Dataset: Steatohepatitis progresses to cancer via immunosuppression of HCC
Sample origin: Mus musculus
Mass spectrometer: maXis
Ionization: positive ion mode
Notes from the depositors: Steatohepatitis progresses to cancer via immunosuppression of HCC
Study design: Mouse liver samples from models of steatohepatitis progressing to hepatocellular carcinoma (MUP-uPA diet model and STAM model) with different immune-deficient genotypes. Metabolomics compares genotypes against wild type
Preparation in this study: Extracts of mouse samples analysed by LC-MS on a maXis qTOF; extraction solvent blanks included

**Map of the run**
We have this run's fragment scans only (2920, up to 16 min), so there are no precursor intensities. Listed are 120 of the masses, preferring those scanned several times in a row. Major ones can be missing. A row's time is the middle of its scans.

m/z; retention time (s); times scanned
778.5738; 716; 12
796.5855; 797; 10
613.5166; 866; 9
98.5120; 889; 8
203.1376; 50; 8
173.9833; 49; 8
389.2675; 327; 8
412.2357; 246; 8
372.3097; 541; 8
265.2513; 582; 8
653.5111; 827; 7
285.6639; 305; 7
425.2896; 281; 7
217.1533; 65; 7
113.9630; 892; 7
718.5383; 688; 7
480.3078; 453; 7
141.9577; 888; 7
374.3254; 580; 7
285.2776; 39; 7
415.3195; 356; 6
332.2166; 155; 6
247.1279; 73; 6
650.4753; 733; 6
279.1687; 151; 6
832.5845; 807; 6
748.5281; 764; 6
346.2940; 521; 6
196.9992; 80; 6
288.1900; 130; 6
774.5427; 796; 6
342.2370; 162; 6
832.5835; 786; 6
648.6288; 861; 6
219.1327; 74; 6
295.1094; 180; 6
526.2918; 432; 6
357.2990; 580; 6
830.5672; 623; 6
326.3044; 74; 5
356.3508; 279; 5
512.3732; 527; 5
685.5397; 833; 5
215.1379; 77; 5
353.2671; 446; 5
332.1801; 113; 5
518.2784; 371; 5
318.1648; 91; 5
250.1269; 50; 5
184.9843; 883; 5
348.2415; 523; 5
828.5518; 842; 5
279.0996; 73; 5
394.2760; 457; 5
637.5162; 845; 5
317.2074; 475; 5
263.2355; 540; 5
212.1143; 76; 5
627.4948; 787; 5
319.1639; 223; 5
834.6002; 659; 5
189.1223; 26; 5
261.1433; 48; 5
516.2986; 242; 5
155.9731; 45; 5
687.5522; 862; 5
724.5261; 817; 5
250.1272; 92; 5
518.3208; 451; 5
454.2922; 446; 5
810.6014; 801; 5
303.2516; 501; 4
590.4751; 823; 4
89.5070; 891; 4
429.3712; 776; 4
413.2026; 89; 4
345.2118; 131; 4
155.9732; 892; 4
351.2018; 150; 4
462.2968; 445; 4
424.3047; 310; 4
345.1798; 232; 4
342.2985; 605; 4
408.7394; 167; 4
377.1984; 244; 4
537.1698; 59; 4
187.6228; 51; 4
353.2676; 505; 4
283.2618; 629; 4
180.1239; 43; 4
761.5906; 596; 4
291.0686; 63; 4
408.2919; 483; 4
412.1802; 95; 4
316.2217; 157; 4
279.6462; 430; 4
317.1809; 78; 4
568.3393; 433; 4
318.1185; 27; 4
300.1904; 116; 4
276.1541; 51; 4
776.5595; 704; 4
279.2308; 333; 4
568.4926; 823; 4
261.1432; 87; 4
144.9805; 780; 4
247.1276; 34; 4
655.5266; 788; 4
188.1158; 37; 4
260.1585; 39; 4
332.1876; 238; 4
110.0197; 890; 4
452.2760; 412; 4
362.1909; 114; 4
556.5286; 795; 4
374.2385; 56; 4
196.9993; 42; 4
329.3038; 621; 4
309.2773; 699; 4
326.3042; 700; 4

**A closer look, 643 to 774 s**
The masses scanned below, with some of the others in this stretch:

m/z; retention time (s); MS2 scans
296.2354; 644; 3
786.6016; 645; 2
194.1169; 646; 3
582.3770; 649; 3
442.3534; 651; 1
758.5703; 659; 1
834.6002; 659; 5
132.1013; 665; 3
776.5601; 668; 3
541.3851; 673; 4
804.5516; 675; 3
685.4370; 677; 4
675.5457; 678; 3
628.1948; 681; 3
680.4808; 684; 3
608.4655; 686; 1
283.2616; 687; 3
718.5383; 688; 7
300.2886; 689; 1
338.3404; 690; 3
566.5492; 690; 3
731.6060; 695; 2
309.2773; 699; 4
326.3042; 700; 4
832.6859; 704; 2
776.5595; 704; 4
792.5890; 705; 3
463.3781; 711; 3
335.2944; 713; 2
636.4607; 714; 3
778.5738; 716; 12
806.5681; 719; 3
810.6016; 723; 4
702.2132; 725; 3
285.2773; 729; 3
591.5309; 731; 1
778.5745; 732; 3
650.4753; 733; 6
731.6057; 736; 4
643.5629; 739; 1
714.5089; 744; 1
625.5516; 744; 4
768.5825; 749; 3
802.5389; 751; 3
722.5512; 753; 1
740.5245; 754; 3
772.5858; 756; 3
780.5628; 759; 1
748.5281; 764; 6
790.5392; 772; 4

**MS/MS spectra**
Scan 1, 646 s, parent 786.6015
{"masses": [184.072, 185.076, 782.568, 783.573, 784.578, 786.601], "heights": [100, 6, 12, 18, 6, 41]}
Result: Level 3: PC 36:2 | C44H84NO8P | [M+H]+. Sum composition; the individual chains are not resolved.
Peaks: 184.072 C5H15NO4P+ | 786.601 C44H85NO8P+ (precursor)

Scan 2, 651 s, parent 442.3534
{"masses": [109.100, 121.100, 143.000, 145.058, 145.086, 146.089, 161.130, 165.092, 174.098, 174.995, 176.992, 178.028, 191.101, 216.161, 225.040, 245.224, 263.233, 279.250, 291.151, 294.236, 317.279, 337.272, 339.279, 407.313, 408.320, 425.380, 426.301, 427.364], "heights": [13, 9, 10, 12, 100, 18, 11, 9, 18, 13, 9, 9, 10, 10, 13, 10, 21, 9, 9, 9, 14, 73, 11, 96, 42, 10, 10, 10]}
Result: Ion formula probably C25H48NO5+.
Peaks: 109.100 C8H13+ | 121.100 C9H13+ | 145.086 C7H13O3+ | 161.130 C12H17+ | 263.233 C18H31O+ loss of C7H17NO4 | 337.272 C21H37O3+ loss of C4H11NO2 | 407.313 C25H43O4+ loss of H2O + NH3

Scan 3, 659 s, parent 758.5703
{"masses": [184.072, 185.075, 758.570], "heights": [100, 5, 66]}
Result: [M+H]+ of PC 34:2, C42H80NO8P (rule-based lipid annotation). Sum composition; the individual chains are not resolved.
Peaks: 184.072 C5H15NO4P+ | 758.570 C42H81NO8P+ (precursor)

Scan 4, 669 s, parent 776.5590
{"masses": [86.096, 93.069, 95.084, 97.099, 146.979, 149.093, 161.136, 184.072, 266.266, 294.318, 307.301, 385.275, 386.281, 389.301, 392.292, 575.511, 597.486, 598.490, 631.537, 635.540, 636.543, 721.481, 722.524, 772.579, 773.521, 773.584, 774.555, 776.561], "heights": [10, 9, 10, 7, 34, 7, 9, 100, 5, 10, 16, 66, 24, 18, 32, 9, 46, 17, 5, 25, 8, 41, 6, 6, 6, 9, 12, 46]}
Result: Ion formula probably C45H79NO7P+. Likely class: Glycerophospholipids. A better scan would help confirm this.
Peaks: 86.096 C5H12N+ | 93.069 C7H9+ | 95.084 C7H11+ | 97.099 C7H13+ | 184.072 C5H15NO4P+ | 307.301 C21H39O+ | 389.301 C25H41O3+ | 635.540 C43H71O3+ loss of C2H8NO4P | 722.524 C45H73NO4P+ loss of 3 H2O

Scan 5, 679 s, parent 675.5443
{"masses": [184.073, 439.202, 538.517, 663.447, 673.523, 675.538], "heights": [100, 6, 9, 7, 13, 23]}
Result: sphingomyelin; SM 32:1;O2; C37H75N2O6P; [M+H]+. Only the total of carbons and double bonds is known.
Peaks: 184.073 C5H15NO4P+ | 538.517 C34H68NO3+ loss of C3H8NO3P | 675.538 C37H76N2O6P+ (precursor)

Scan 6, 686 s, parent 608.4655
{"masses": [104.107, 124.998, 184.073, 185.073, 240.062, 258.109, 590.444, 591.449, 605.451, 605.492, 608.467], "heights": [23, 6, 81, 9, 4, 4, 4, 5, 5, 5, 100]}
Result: Lipid: LPC 24:0 (C32H66NO7P, [M+H]+).
Peaks: 104.107 C5H14NO+ | 240.062 C7H15NO6P+ | 608.467 C32H67NO7P+ (precursor)

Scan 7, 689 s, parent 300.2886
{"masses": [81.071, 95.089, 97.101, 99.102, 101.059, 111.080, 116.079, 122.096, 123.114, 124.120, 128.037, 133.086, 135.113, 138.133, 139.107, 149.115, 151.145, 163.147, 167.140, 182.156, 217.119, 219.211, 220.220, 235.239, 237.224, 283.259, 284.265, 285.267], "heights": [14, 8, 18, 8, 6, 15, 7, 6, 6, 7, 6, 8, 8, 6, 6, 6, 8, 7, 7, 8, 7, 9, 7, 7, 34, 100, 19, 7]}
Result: The ion is C18H38NO2+.
Peaks: 81.071 C6H9+ | 97.101 C7H13+ | 101.059 C5H9O2+ loss of C13H29N | 111.080 C7H11O+ | 122.096 C8H12N+ | 163.147 C12H19+ | 219.211 C16H27+ | 235.239 C17H31+ | 283.259 C18H35O2+ loss of NH3

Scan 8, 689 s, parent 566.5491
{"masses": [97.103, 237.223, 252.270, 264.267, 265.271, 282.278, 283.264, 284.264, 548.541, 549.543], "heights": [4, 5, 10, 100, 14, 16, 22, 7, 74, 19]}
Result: [M+H]+ of Cer 18:1;O2/18:0, C36H71NO3 (rule-based lipid annotation).
Peaks: 264.267 C18H34N+ | 282.278 C18H36NO+ | 283.264 C18H35O2+ | 548.541 C36H70NO2+ loss of H2O

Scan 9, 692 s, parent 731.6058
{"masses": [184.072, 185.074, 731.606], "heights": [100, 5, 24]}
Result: sphingomyelin; SM 36:1;O2; C41H83N2O6P; [M+H]+. Only the total of carbons and double bonds is known.
Peaks: 184.072 C5H15NO4P+ | 731.606 C41H84N2O6P+ (precursor)

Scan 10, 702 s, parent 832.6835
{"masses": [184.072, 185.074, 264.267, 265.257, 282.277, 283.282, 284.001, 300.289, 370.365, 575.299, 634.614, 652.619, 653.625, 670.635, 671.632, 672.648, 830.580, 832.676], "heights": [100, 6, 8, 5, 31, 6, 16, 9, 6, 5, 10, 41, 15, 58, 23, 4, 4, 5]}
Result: Mass differences fit C6H10O5 to 670.635, C6H12O6 to 652.619.

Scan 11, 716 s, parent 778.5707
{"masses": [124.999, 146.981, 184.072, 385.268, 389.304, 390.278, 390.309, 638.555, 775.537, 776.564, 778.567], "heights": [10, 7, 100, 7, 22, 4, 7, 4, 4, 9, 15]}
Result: Ion formula probably C45H81NO7P+.
Peaks: 124.999 C2H6O4P+ | 184.072 C5H15NO4P+ | 385.268 C18H42O6P+ | 389.304 C25H41O3+ | 638.555 C39H77NO3P+ loss of C6H4O4

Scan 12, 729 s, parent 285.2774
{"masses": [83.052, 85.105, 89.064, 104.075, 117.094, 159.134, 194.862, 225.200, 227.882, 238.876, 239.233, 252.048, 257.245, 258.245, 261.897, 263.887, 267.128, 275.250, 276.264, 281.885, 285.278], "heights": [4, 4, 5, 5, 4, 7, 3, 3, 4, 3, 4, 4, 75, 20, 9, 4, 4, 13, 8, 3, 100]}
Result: ethyl hexadecanoate, CCCCCCCCCCCCCCCC(=O)OCC or a close isomer (C18H36O2, [M+H]+). Likely class: Fatty Acyls.
Chance of each structure for C18H36O2 [M+H]+: 39% ethyl hexadecanoate, CCCCCCCCCCCCCCCC(=O)OCC | 61% other
Peaks: 257.245 C16H33O2+ loss of C2H4 | 285.278 C18H37O2+ (precursor)

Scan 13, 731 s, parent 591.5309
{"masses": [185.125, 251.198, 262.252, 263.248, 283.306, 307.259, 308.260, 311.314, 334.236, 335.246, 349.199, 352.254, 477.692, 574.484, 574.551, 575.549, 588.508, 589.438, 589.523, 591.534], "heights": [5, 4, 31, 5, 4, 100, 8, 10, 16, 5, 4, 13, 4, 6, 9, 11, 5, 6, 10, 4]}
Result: Comes out with scan 12, and together they fit one molecule, C18H36O2, as [M+H]+ there and [2M+Na]+ here. [2M+Na]+ of C18H36O2; a weak lead is ethyl hexadecanoate, CCCCCCCCCCCCCCCC(=O)OCC or something close to it. Another ion of the same compound would help confirm this.

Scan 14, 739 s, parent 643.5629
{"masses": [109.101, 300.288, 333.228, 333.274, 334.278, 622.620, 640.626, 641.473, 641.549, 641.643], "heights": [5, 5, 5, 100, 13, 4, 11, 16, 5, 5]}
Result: Ion formula probably C42H75O4+. Much of the strong signal is not assigned to this ion.

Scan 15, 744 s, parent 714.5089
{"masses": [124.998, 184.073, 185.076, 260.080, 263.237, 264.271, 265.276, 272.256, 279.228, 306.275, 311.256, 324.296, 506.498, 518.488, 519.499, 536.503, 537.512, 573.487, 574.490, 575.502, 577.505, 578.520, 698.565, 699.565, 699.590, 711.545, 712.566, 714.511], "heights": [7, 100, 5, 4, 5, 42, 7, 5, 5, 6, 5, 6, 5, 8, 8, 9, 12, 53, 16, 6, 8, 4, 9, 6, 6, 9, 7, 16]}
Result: Ion formula probably C39H73NO8P+. Likely class: Glycerophospholipids.
Peaks: 124.998 C2H6O4P+ | 263.237 C18H31O+ | 272.256 C16H34NO2+ | 279.228 C18H31O2+ | 306.275 C20H36NO+ | 311.256 C19H35O3+ | 518.488 C34H64NO2+ loss of C5H9O6P | 536.503 C34H66NO3+ loss of C5H7O5P | 573.487 C37H65O4+ loss of C2H8NO4P | 575.502 C37H67O4+ loss of C2H6NO4P | 714.511 C39H73NO8P+ (precursor)

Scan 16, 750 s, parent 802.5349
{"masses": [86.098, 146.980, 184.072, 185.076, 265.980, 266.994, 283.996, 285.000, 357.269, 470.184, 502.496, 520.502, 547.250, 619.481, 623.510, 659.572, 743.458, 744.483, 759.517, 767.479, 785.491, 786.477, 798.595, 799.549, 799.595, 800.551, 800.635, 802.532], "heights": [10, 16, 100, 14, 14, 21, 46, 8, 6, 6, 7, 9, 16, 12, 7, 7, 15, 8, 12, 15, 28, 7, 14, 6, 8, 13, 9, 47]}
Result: Ion formula probably C46H77NO8P+. Likely class: Glycerophospholipids.
Peaks: 184.072 C5H15NO4P+ | 283.996 C10H7NO7P+ | 502.496 C34H64NO+ | 743.458 C43H68O8P+ loss of C3H9N | 802.532 C46H77NO8P+ (precursor)

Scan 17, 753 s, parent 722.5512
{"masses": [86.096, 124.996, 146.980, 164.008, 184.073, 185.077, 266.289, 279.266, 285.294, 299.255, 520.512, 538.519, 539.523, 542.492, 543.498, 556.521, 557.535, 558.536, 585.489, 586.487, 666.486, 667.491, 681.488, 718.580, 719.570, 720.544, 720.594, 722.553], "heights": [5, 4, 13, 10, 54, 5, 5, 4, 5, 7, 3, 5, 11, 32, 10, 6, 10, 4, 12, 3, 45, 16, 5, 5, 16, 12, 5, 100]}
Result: Mass differences fit C4H8 to 666.486, C6H12O6 to 542.492. By mass alone: 86.096 C5H12N+. Ranked ion formulas (unconfirmed): C42H76NO8+ 0.23.

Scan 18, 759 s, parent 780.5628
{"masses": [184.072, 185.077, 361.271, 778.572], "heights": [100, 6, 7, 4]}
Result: Ion formula probably C45H81NO7P+.

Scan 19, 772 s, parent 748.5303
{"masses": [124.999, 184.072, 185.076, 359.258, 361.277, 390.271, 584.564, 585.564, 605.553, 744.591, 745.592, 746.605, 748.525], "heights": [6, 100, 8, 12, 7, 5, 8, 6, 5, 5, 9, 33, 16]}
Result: The ion is C43H75NO7P+. Likely class: Glycerophospholipids. A better scan would help confirm this.
Peaks: 124.999 C2H6O4P+ | 184.072 C5H15NO4P+ | 359.258 C23H35O3+ | 390.271 C20H41NO4P+ | 605.553 C39H73O4+ loss of C4H2NO3P | 748.525 C43H75NO7P+ (precursor)

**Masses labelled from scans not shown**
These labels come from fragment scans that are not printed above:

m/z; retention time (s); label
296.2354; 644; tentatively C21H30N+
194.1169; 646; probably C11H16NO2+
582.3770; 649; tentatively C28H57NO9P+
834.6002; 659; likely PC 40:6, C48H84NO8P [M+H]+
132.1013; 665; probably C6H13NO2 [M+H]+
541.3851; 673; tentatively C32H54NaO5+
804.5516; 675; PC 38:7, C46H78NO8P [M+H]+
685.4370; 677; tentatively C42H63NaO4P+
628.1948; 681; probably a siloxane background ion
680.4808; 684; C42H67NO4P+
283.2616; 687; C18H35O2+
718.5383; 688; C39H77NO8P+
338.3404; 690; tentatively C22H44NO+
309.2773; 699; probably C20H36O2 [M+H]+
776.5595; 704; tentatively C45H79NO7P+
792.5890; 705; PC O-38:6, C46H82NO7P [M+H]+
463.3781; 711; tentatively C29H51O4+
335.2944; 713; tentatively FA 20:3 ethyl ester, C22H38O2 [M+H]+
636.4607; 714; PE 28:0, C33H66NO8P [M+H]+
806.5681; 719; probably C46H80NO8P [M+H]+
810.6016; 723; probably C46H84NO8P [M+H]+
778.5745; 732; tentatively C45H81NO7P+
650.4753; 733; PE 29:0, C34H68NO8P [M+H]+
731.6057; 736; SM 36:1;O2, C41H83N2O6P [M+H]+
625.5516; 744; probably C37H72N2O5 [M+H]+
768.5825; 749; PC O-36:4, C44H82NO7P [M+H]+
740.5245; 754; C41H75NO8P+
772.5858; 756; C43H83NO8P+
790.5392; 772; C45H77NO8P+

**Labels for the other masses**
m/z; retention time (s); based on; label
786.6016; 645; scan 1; PC 36:2, C44H84NO8P [M+H]+
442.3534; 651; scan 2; tentatively C25H48NO5+
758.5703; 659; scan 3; PC 34:2, C42H80NO8P [M+H]+
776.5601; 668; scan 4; tentatively C45H79NO7P+
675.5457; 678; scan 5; SM 32:1;O2, C37H75N2O6P [M+H]+
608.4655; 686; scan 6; LPC 24:0, C32H66NO7P [M+H]+
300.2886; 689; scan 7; C18H38NO2+
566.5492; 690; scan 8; Cer 18:1;O2/18:0, C36H71NO3 [M+H]+
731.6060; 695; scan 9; SM 36:1;O2, C41H83N2O6P [M+H]+
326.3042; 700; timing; probably [M+NH4]+ of the molecule that gives 309.2773 (C20H36O2)
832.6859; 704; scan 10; no label
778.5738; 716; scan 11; tentatively C45H81NO7P+
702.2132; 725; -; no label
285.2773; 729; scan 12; ethyl hexadecanoate or an isomer, C18H36O2 [M+H]+
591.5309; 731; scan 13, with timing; probably [2M+Na]+ of the molecule that gives 285.2773 (ethyl hexadecanoate or an isomer)
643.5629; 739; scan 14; tentatively C42H75O4+ (the spectrum may be mixed)
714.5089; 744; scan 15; tentatively C39H73NO8P+
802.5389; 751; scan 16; tentatively C46H77NO8P+
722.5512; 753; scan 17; no label
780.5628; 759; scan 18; perhaps an isotope peak of C45H81NO7P+
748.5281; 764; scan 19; probably C43H75NO7P+

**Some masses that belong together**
- At 699 s, 2 masses probably come from one molecule, C20H36O2: 309.2773 [M+H]+ and 326.3042 [M+NH4]+.
- At 729 s, 2 masses probably come from one molecule, ethyl hexadecanoate or an isomer (C18H36O2): 285.2773 [M+H]+ and 591.5309 [2M+Na]+.